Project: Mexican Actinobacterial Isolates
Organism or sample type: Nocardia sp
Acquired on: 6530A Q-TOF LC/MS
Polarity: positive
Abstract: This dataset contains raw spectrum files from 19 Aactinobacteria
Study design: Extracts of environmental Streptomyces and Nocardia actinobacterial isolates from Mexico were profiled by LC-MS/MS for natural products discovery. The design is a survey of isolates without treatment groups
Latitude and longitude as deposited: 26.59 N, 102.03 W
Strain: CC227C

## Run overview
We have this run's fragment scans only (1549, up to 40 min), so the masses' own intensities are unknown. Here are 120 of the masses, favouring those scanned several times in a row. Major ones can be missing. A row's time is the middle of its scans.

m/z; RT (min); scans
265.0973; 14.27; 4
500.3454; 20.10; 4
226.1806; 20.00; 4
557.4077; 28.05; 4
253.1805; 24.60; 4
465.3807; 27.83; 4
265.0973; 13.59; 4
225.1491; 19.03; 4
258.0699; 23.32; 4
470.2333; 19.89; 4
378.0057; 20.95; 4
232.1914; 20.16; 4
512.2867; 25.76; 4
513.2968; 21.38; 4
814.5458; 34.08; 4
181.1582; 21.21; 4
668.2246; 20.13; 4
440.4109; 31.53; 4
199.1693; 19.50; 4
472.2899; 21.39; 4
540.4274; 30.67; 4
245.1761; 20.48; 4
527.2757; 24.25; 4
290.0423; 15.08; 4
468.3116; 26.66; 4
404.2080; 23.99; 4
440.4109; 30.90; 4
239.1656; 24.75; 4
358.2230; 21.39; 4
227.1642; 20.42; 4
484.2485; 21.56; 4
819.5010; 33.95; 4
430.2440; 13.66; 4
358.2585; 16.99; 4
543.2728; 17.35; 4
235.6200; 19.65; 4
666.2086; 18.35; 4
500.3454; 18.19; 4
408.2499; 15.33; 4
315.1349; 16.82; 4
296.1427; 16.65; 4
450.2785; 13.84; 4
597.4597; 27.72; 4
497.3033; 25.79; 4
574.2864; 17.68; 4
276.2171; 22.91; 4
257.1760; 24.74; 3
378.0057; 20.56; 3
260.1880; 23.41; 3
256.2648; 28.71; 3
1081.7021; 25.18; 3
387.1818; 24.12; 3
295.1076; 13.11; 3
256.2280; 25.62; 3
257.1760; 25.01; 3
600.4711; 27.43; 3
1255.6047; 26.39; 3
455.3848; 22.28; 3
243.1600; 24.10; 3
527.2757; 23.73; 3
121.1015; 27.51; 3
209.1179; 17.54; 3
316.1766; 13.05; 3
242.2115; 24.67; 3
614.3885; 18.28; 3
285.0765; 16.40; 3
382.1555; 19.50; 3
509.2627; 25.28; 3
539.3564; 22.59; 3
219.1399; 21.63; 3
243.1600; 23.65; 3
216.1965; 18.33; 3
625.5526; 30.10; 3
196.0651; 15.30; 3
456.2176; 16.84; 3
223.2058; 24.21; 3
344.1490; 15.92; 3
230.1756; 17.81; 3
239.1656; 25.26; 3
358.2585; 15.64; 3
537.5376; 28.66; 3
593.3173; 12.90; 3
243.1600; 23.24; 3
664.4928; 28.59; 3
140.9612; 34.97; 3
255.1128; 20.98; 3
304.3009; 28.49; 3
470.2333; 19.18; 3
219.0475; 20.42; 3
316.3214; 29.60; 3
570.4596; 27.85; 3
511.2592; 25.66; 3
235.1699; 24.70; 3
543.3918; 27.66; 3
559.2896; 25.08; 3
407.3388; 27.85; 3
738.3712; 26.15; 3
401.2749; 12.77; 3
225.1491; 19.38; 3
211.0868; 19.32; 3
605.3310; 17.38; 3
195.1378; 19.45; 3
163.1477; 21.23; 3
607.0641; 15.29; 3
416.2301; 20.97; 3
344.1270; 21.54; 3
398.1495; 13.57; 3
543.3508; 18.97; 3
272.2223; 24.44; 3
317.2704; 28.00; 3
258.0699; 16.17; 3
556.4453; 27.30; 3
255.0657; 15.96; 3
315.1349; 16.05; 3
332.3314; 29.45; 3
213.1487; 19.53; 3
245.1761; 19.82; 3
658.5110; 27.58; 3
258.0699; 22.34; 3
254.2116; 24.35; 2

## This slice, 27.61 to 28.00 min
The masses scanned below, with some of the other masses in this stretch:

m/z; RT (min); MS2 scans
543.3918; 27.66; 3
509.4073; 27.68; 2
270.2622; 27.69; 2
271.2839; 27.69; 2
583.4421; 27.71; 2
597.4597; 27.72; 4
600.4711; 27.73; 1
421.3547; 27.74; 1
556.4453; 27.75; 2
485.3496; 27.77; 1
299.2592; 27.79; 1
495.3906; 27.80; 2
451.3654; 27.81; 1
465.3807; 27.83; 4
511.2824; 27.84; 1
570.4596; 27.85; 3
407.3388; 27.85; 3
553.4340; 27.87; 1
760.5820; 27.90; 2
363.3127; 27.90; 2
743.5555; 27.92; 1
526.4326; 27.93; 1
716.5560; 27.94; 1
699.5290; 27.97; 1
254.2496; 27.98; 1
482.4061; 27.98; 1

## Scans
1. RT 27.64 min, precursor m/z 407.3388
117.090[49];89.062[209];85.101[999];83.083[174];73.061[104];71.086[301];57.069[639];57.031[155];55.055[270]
Ion C22H47O6+, likely [M+H]+ of C22H46O6; structure open. Estimated probability 0.94. Class: Organooxygen compounds.
Ranked candidates for C22H46O6 [M+H]+:
  CCCCCCCCCCOCC(C)OCC(C)OCCOCCOCCO (in silico) 15%
  not listed 85%
Peak formulas, by exact mass:
  m/z 55.055 C4H7+
  m/z 57.069 C4H9+
  m/z 71.086 C5H11+
  m/z 85.101 C6H13+
  m/z 117.090 C6H13O2+

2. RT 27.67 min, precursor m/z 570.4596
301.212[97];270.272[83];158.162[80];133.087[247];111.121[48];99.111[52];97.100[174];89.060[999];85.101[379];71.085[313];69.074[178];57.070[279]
[M+NH4]+ of C29H60O9; a weak lead is CCCCCCCCCCCCCOCCOCCOCCOCCOCCOCCOCCOCCO or something close to it. Estimated probability 0.51. Class: Organooxygen compounds.
Peak formulas, by exact mass:
  m/z 57.070 C4H9+
  m/z 71.085 C5H11+
  m/z 85.101 C6H13+
  m/z 89.060 C4H9O2+
  m/z 97.100 C7H13+
  m/z 133.087 C6H13O3+
  m/z 301.212 C20H29O2+

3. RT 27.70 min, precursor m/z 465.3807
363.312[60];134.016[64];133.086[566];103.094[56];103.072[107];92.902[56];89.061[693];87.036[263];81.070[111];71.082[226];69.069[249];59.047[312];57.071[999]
Ion C25H53O7+, likely [M+H]+ of C25H52O7; structure open. Estimated probability 0.82.
Ranked candidates for C25H52O7 [M+H]+:
  CCCCCCCCCCCCCOCCOCCOCCOCCOCCOCCO 34%
  CCCCCCCCCCCCOCC(C)OCCOCCOCCOCCOCCO (in silico) 3%
  CCCCCCCCCCCCOCCCOCCOCCOCCOCCOCCO (in silico) 3%
  not listed 60%
Peak formulas, by exact mass:
  m/z 57.071 C4H9+
  m/z 59.047 C3H7O+
  m/z 69.069 C5H9+
  m/z 81.070 C6H9+
  m/z 363.312 C20H43O5+ (C5H10O2 lost)

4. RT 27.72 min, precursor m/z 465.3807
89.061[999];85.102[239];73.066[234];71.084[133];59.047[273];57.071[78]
Best ion formula, uncertain: C25H53O7+. Estimated probability 0.90.
Peak formulas, by exact mass:
  m/z 57.071 C4H9+
  m/z 71.084 C5H11+
  m/z 73.066 C4H9O+
  m/z 85.102 C6H13+

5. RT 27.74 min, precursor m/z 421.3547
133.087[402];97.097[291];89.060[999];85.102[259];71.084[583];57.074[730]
Ion C23H49O6+, likely [M+H]+ of C23H48O6; structure open. Estimated probability 0.95. Class: Organooxygen compounds.
Ranked candidates for C23H48O6 [M+H]+:
  2-[2-[2-[2-(2-tridecoxyethoxy)ethoxy]ethoxy]ethoxy]ethanol, CCCCCCCCCCCCCOCCOCCOCCOCCOCCO 48%
  not listed 52%
Peak formulas, by exact mass:
  m/z 71.084 C5H11+
  m/z 85.102 C6H13+

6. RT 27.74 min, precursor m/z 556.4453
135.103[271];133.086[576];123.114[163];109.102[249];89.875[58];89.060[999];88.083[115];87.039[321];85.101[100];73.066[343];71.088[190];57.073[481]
[M+NH4]+ of C28H58O9; probably Octaethylene glycol monododecyl ether, CCCCCCCCCCCCOCCOCCOCCOCCOCCOCCOCCOCCO or a near isomer. Estimated probability 0.71. Class: Organooxygen compounds.
Peak formulas, by exact mass:
  m/z 73.066 C4H9O+
  m/z 85.101 C6H13+
  m/z 89.060 C4H9O2+
  m/z 109.102 C8H13+
  m/z 133.086 C6H13O3+
  m/z 135.103 C6H15O3+

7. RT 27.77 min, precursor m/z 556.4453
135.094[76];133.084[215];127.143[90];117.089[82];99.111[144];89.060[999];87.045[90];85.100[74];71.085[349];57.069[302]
[M+NH4]+ of C28H58O9; probably Octaethylene glycol monododecyl ether, CCCCCCCCCCCCOCCOCCOCCOCCOCCOCCOCCOCCO or a near isomer. Estimated probability 0.72. Class: Organooxygen compounds.
Peak formulas, by exact mass:
  m/z 57.069 C4H9+
  m/z 71.085 C5H11+
  m/z 85.100 C6H13+
  m/z 87.045 C4H7O2+
  m/z 89.060 C4H9O2+
  m/z 133.084 C6H13O3+

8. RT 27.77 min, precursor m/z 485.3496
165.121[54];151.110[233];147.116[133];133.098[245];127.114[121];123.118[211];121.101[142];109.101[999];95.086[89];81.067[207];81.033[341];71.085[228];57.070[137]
Best ion formula, uncertain: C27H49O7+. Estimated probability 0.63.
Peak formulas, by exact mass:
  m/z 57.070 C4H9+
  m/z 71.085 C5H11+
  m/z 81.033 C5H5O+
  m/z 95.086 C7H11+
  m/z 109.101 C8H13+
  m/z 121.101 C9H13+
  m/z 123.118 C9H15+
  m/z 147.116 C11H15+
  m/z 151.110 C10H15O+

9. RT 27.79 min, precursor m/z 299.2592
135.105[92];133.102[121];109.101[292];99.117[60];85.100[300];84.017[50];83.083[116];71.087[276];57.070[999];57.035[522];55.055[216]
Ion formula C18H35O3+; adduct and structure open. Estimated probability 0.99.
Peak formulas, by exact mass:
  m/z 55.055 C4H7+
  m/z 57.035 C3H5O+
  m/z 57.070 C4H9+
  m/z 71.087 C5H11+
  m/z 85.100 C6H13+
  m/z 99.117 C7H15+
  m/z 109.101 C8H13+ (C10H22O3 lost)
  m/z 133.102 C10H13+

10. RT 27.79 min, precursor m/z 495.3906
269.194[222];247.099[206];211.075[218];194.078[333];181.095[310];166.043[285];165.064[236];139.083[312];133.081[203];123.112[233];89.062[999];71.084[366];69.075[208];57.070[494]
Ion formula C26H55O8+; adduct and structure open. A better scan would help confirm this. Some main peaks are unassigned, so the spectrum may be mixed.

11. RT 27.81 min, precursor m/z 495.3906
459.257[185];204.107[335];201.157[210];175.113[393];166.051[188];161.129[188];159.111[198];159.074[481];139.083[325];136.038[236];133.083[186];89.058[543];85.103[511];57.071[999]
Ion formula C26H55O8+; adduct and structure open. A better scan would help confirm this. Some main peaks are unassigned, so the spectrum may be mixed.

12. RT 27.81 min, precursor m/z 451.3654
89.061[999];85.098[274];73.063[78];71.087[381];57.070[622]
[M+H]+ of C24H50O7; probably Hexaethylene glycol monododecyl ether, CCCCCCCCCCCCOCCOCCOCCOCCOCCOCCO or a near isomer. Estimated probability 0.71.
Peak formulas, by exact mass:
  m/z 57.070 C4H9+
  m/z 71.087 C5H11+
  m/z 73.063 C4H9O+

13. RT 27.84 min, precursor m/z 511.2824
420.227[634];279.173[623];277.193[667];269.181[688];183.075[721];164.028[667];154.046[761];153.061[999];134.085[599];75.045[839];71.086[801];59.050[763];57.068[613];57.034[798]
Small ions: 75.045 C3H7O2+, 71.086 C5H11+, 59.050 C3H7O+, 57.034 C3H5O+.

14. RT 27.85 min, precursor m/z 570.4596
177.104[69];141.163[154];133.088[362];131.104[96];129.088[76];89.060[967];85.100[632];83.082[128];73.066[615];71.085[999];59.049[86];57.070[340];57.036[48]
Ion formula C29H64NO9+; adduct and structure open. Estimated probability 1.00. Class: Organooxygen compounds.
Peak formulas, by exact mass:
  m/z 57.070 C4H9+
  m/z 59.049 C3H7O+
  m/z 71.085 C5H11+
  m/z 73.066 C4H9O+
  m/z 85.100 C6H13+
  m/z 89.060 C4H9O2+
  m/z 141.163 C10H21+

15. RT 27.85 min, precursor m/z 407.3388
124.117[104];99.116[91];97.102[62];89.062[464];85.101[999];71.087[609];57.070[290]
Ion C22H47O6+, likely [M+H]+ of C22H46O6; structure open. Estimated probability 0.95. Class: Organooxygen compounds.
Ranked candidates for C22H46O6 [M+H]+:
  CCCCCCCCCCOCC(C)OCC(C)OCCOCCOCCO (in silico) 15%
  not listed 85%
Peak formulas, by exact mass:
  m/z 57.070 C4H9+
  m/z 71.087 C5H11+
  m/z 85.101 C6H13+
  m/z 97.102 C7H13+
  m/z 99.116 C7H15+

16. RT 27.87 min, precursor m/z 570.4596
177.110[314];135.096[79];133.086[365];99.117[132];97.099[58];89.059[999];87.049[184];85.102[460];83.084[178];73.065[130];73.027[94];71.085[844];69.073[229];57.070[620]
[M+NH4]+ of C29H60O9; a weak lead is CCCCCCCCCCCCCOCCOCCOCCOCCOCCOCCOCCOCCO or something close to it. Estimated probability 0.52. Class: Organooxygen compounds.
Peak formulas, by exact mass:
  m/z 57.070 C4H9+
  m/z 71.085 C5H11+
  m/z 73.027 C3H5O2+
  m/z 73.065 C4H9O+
  m/z 83.084 C6H11+
  m/z 85.102 C6H13+
  m/z 89.059 C4H9O2+
  m/z 99.117 C7H15+
  m/z 133.086 C6H13O3+
  m/z 177.110 C8H17O4+

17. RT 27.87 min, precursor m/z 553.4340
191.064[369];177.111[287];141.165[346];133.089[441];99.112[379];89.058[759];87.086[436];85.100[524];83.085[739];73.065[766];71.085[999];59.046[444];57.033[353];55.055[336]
This mass peaks at the same time as that of scan 2, and together they fit one molecule, C29H60O9, as [M+NH4]+ there and [M+H]+ here. That would make the ion C29H61O9+.
Peak formulas, by exact mass:
  m/z 55.055 C4H7+
  m/z 57.033 C3H5O+
  m/z 71.085 C5H11+
  m/z 73.065 C4H9O+
  m/z 83.085 C6H11+
  m/z 85.100 C6H13+
  m/z 89.058 C4H9O2+
  m/z 141.165 C10H21+
  m/z 177.111 C8H17O4+

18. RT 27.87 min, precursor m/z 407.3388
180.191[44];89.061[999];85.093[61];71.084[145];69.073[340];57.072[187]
[M+H]+ of C22H46O6; probably Laureth-5, CCCCCCCCCCCCOCCOCCOCCOCCOCCO or a near isomer. Estimated probability 0.84. Class: Organooxygen compounds.
Peak formulas, by exact mass:
  m/z 57.072 C4H9+
  m/z 71.084 C5H11+

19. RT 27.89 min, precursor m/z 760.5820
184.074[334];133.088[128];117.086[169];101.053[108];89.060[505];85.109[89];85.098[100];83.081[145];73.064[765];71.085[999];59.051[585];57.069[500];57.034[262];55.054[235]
Small ions: 89.060 C4H9O2+, 71.085 C5H11+, 59.051 C3H7O+, 57.069 C4H9+, 57.034 C3H5O+, 55.054 C4H7+.

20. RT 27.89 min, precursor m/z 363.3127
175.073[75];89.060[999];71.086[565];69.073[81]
Ion C20H43O5+, likely [M+H]+ of C20H42O5; structure open. Estimated probability 0.92. Class: Organooxygen compounds.
Ranked candidates for C20H42O5 [M+H]+:
  3,6,9,12-Tetraoxatetracosan-1-ol, CCCCCCCCCCCCOCCOCCOCCOCCO 12%
  not listed 88%
Peak formulas, by exact mass:
  m/z 71.086 C5H11+

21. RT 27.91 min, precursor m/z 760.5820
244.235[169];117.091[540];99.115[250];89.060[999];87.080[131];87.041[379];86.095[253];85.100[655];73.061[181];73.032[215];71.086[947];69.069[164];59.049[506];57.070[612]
Best ion formula, uncertain: C38H82NO13+. Estimated probability 0.78.
Peak formulas, by exact mass:
  m/z 57.070 C4H9+
  m/z 59.049 C3H7O+
  m/z 69.069 C5H9+
  m/z 71.086 C5H11+
  m/z 85.100 C6H13+
  m/z 87.080 C5H11O+
  m/z 89.060 C4H9O2+
  m/z 99.115 C7H15+
  m/z 117.091 C6H13O2+

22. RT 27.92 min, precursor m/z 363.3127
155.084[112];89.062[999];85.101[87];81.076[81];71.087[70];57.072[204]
Ion formula C20H43O5+; adduct and structure open. A better scan would help confirm this. Some main peaks are unassigned, so the spectrum may be mixed.

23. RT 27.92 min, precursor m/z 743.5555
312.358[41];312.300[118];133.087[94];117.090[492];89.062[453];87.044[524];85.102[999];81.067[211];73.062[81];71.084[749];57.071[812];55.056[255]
Ion formula C38H79O13+; adduct and structure open. Estimated probability 0.98. Class: Organooxygen compounds.
Peak formulas, by exact mass:
  m/z 57.071 C4H9+
  m/z 71.084 C5H11+
  m/z 85.102 C6H13+
  m/z 87.044 C4H7O2+
  m/z 117.090 C6H13O2+
  m/z 133.087 C6H13O3+

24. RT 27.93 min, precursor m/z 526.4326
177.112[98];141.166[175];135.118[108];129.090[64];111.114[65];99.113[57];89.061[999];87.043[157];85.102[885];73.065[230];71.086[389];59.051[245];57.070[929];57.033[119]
Ion C27H60NO8+, likely [M+NH4]+ of C27H56O8; structure open. Estimated probability 0.89. Class: Organooxygen compounds.
Ranked candidates for C27H56O8 [M+NH4]+:
  CCCCCCCCCCOCC(C)OCC(C)OCC(C)OCCOCCOCCOCCO (in silico) 18%
  not listed 82%
Peak formulas, by exact mass:
  m/z 57.033 C3H5O+
  m/z 57.070 C4H9+
  m/z 71.086 C5H11+
  m/z 73.065 C4H9O+
  m/z 85.102 C6H13+
  m/z 87.043 C4H7O2+
  m/z 129.090 C7H13O2+
  m/z 135.118 C10H15+

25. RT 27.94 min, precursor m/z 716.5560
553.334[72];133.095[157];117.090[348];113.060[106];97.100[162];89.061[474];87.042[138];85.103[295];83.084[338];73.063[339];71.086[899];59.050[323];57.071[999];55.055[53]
Ion C36H78NO12+, likely [M+NH4]+ of C36H74O12; structure open. Estimated probability 0.73.
Ranked candidates for C36H74O12 [M+NH4]+:
  CCCCCCCCOCC(C)OCC(C)OCC(C)OCC(C)OCC(C)OCC(C)OCCOCCOCCOCCOCCO (in silico) 15%
  not listed 85%
Peak formulas, by exact mass:
  m/z 55.055 C4H7+
  m/z 57.071 C4H9+
  m/z 59.050 C3H7O+
  m/z 71.086 C5H11+
  m/z 73.063 C4H9O+
  m/z 83.084 C6H11+
  m/z 85.103 C6H13+
  m/z 87.042 C4H7O2+
  m/z 89.061 C4H9O2+
  m/z 97.100 C7H13+
  m/z 113.060 C6H9O2+
  m/z 117.090 C6H13O2+

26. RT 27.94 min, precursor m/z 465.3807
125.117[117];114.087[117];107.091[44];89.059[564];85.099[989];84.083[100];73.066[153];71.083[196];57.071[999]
Best ion formula, uncertain: C25H53O7+. Estimated probability 0.64. Class: Organooxygen compounds.
Ranked candidates for C25H52O7 [M+H]+:
  CCCCCCCCCCCCCOCCOCCOCCOCCOCCOCCO 36%
  CCCCCCCOCCOCCOCCOCCOCCOCCOCCCCCC 5%
  not listed 59%
Peak formulas, by exact mass:
  m/z 57.071 C4H9+
  m/z 73.066 C4H9O+
  m/z 85.099 C6H13+

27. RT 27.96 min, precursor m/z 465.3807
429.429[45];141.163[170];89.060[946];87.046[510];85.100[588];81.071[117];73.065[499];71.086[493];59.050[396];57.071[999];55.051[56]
Best ion formula, uncertain: C25H53O7+. Estimated probability 0.64. Class: Organooxygen compounds.
Ranked candidates for C25H52O7 [M+H]+:
  CCCCCCCCCCCCCOCCOCCOCCOCCOCCOCCO 36%
  CCCCCCCOCCOCCOCCOCCOCCOCCOCCCCCC 5%
  not listed 59%
Peak formulas, by exact mass:
  m/z 57.071 C4H9+
  m/z 59.050 C3H7O+
  m/z 71.086 C5H11+
  m/z 73.065 C4H9O+
  m/z 81.071 C6H9+
  m/z 85.100 C6H13+
  m/z 141.163 C10H21+

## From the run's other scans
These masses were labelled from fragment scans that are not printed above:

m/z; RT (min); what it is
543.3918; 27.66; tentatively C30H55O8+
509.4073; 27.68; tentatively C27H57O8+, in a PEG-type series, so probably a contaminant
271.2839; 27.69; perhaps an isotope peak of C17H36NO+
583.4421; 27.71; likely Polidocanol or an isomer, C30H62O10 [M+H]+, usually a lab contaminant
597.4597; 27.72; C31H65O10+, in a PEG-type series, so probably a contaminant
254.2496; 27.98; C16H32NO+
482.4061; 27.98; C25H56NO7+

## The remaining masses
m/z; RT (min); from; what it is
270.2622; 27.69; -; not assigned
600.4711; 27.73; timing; probably [M+NH4]+ of the molecule that gives 583.4421 (likely Polidocanol or an isomer), usually a lab contaminant
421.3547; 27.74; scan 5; probably C23H48O6 [M+H]+, in a PEG-type series, so probably a contaminant
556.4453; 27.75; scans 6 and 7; likely Octaethylene glycol monododecyl ether or an isomer, C28H58O9 [M+NH4]+, usually a lab contaminant
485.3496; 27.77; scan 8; tentatively C27H49O7+
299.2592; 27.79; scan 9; C18H35O3+
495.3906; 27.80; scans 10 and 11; probably C26H55O8+ (the spectrum may be mixed), in a PEG-type series, so probably a contaminant
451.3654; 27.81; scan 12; likely Hexaethylene glycol monododecyl ether or an isomer, C24H50O7 [M+H]+, usually a lab contaminant
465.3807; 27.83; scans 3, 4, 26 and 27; probably C25H52O7 [M+H]+, in a PEG-type series, so probably a contaminant
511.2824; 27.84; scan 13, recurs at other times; not assigned (perhaps background, or a peak's tail)
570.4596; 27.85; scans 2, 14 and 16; tentatively CCCCCCCCCCCCCOCCOCCOCCOCCOCCOCCOCCOCCO or an isomer, C29H60O9 [M+NH4]+, usually a lab contaminant
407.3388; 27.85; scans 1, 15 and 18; likely Laureth-5 or an isomer, C22H46O6 [M+H]+, usually a lab contaminant
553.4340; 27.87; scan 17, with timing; probably [M+H]+ of the molecule that gives 570.4596 (tentatively CCCCCCCCCCCCCOCCOCCOCCOCCOCCOCCOCCOCCO or an isomer), usually a lab contaminant
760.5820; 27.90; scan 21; tentatively C38H82NO13+, in a PEG-type series, so probably a contaminant
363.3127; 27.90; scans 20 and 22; probably C20H42O5 [M+H]+, in a PEG-type series, so probably a contaminant
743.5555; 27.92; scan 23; C38H79O13+
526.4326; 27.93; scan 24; probably C27H56O8 [M+NH4]+
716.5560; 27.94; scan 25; probably C36H74O12 [M+NH4]+, in a PEG-type series, so probably a contaminant
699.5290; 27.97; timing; probably [M+H]+ of the molecule that gives 716.5560 (C36H74O12), in a PEG-type series, so probably a contaminant

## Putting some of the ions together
- At 27.71 min, 2 masses probably come from one molecule, likely Polidocanol or an isomer (C30H62O10), usually a lab contaminant: 583.4421 [M+H]+ and 600.4711 [M+NH4]+.
- At 27.85 min, 2 masses probably come from one molecule, tentatively CCCCCCCCCCCCCOCCOCCOCCOCCOCCOCCOCCOCCO or an isomer (C29H60O9), usually a lab contaminant: 570.4596 [M+NH4]+ and 553.4340 [M+H]+.
- At 27.94 min, 2 masses probably come from one molecule, C36H74O12, in a PEG-type series, so probably a contaminant: 716.5560 [M+NH4]+ and 699.5290 [M+H]+.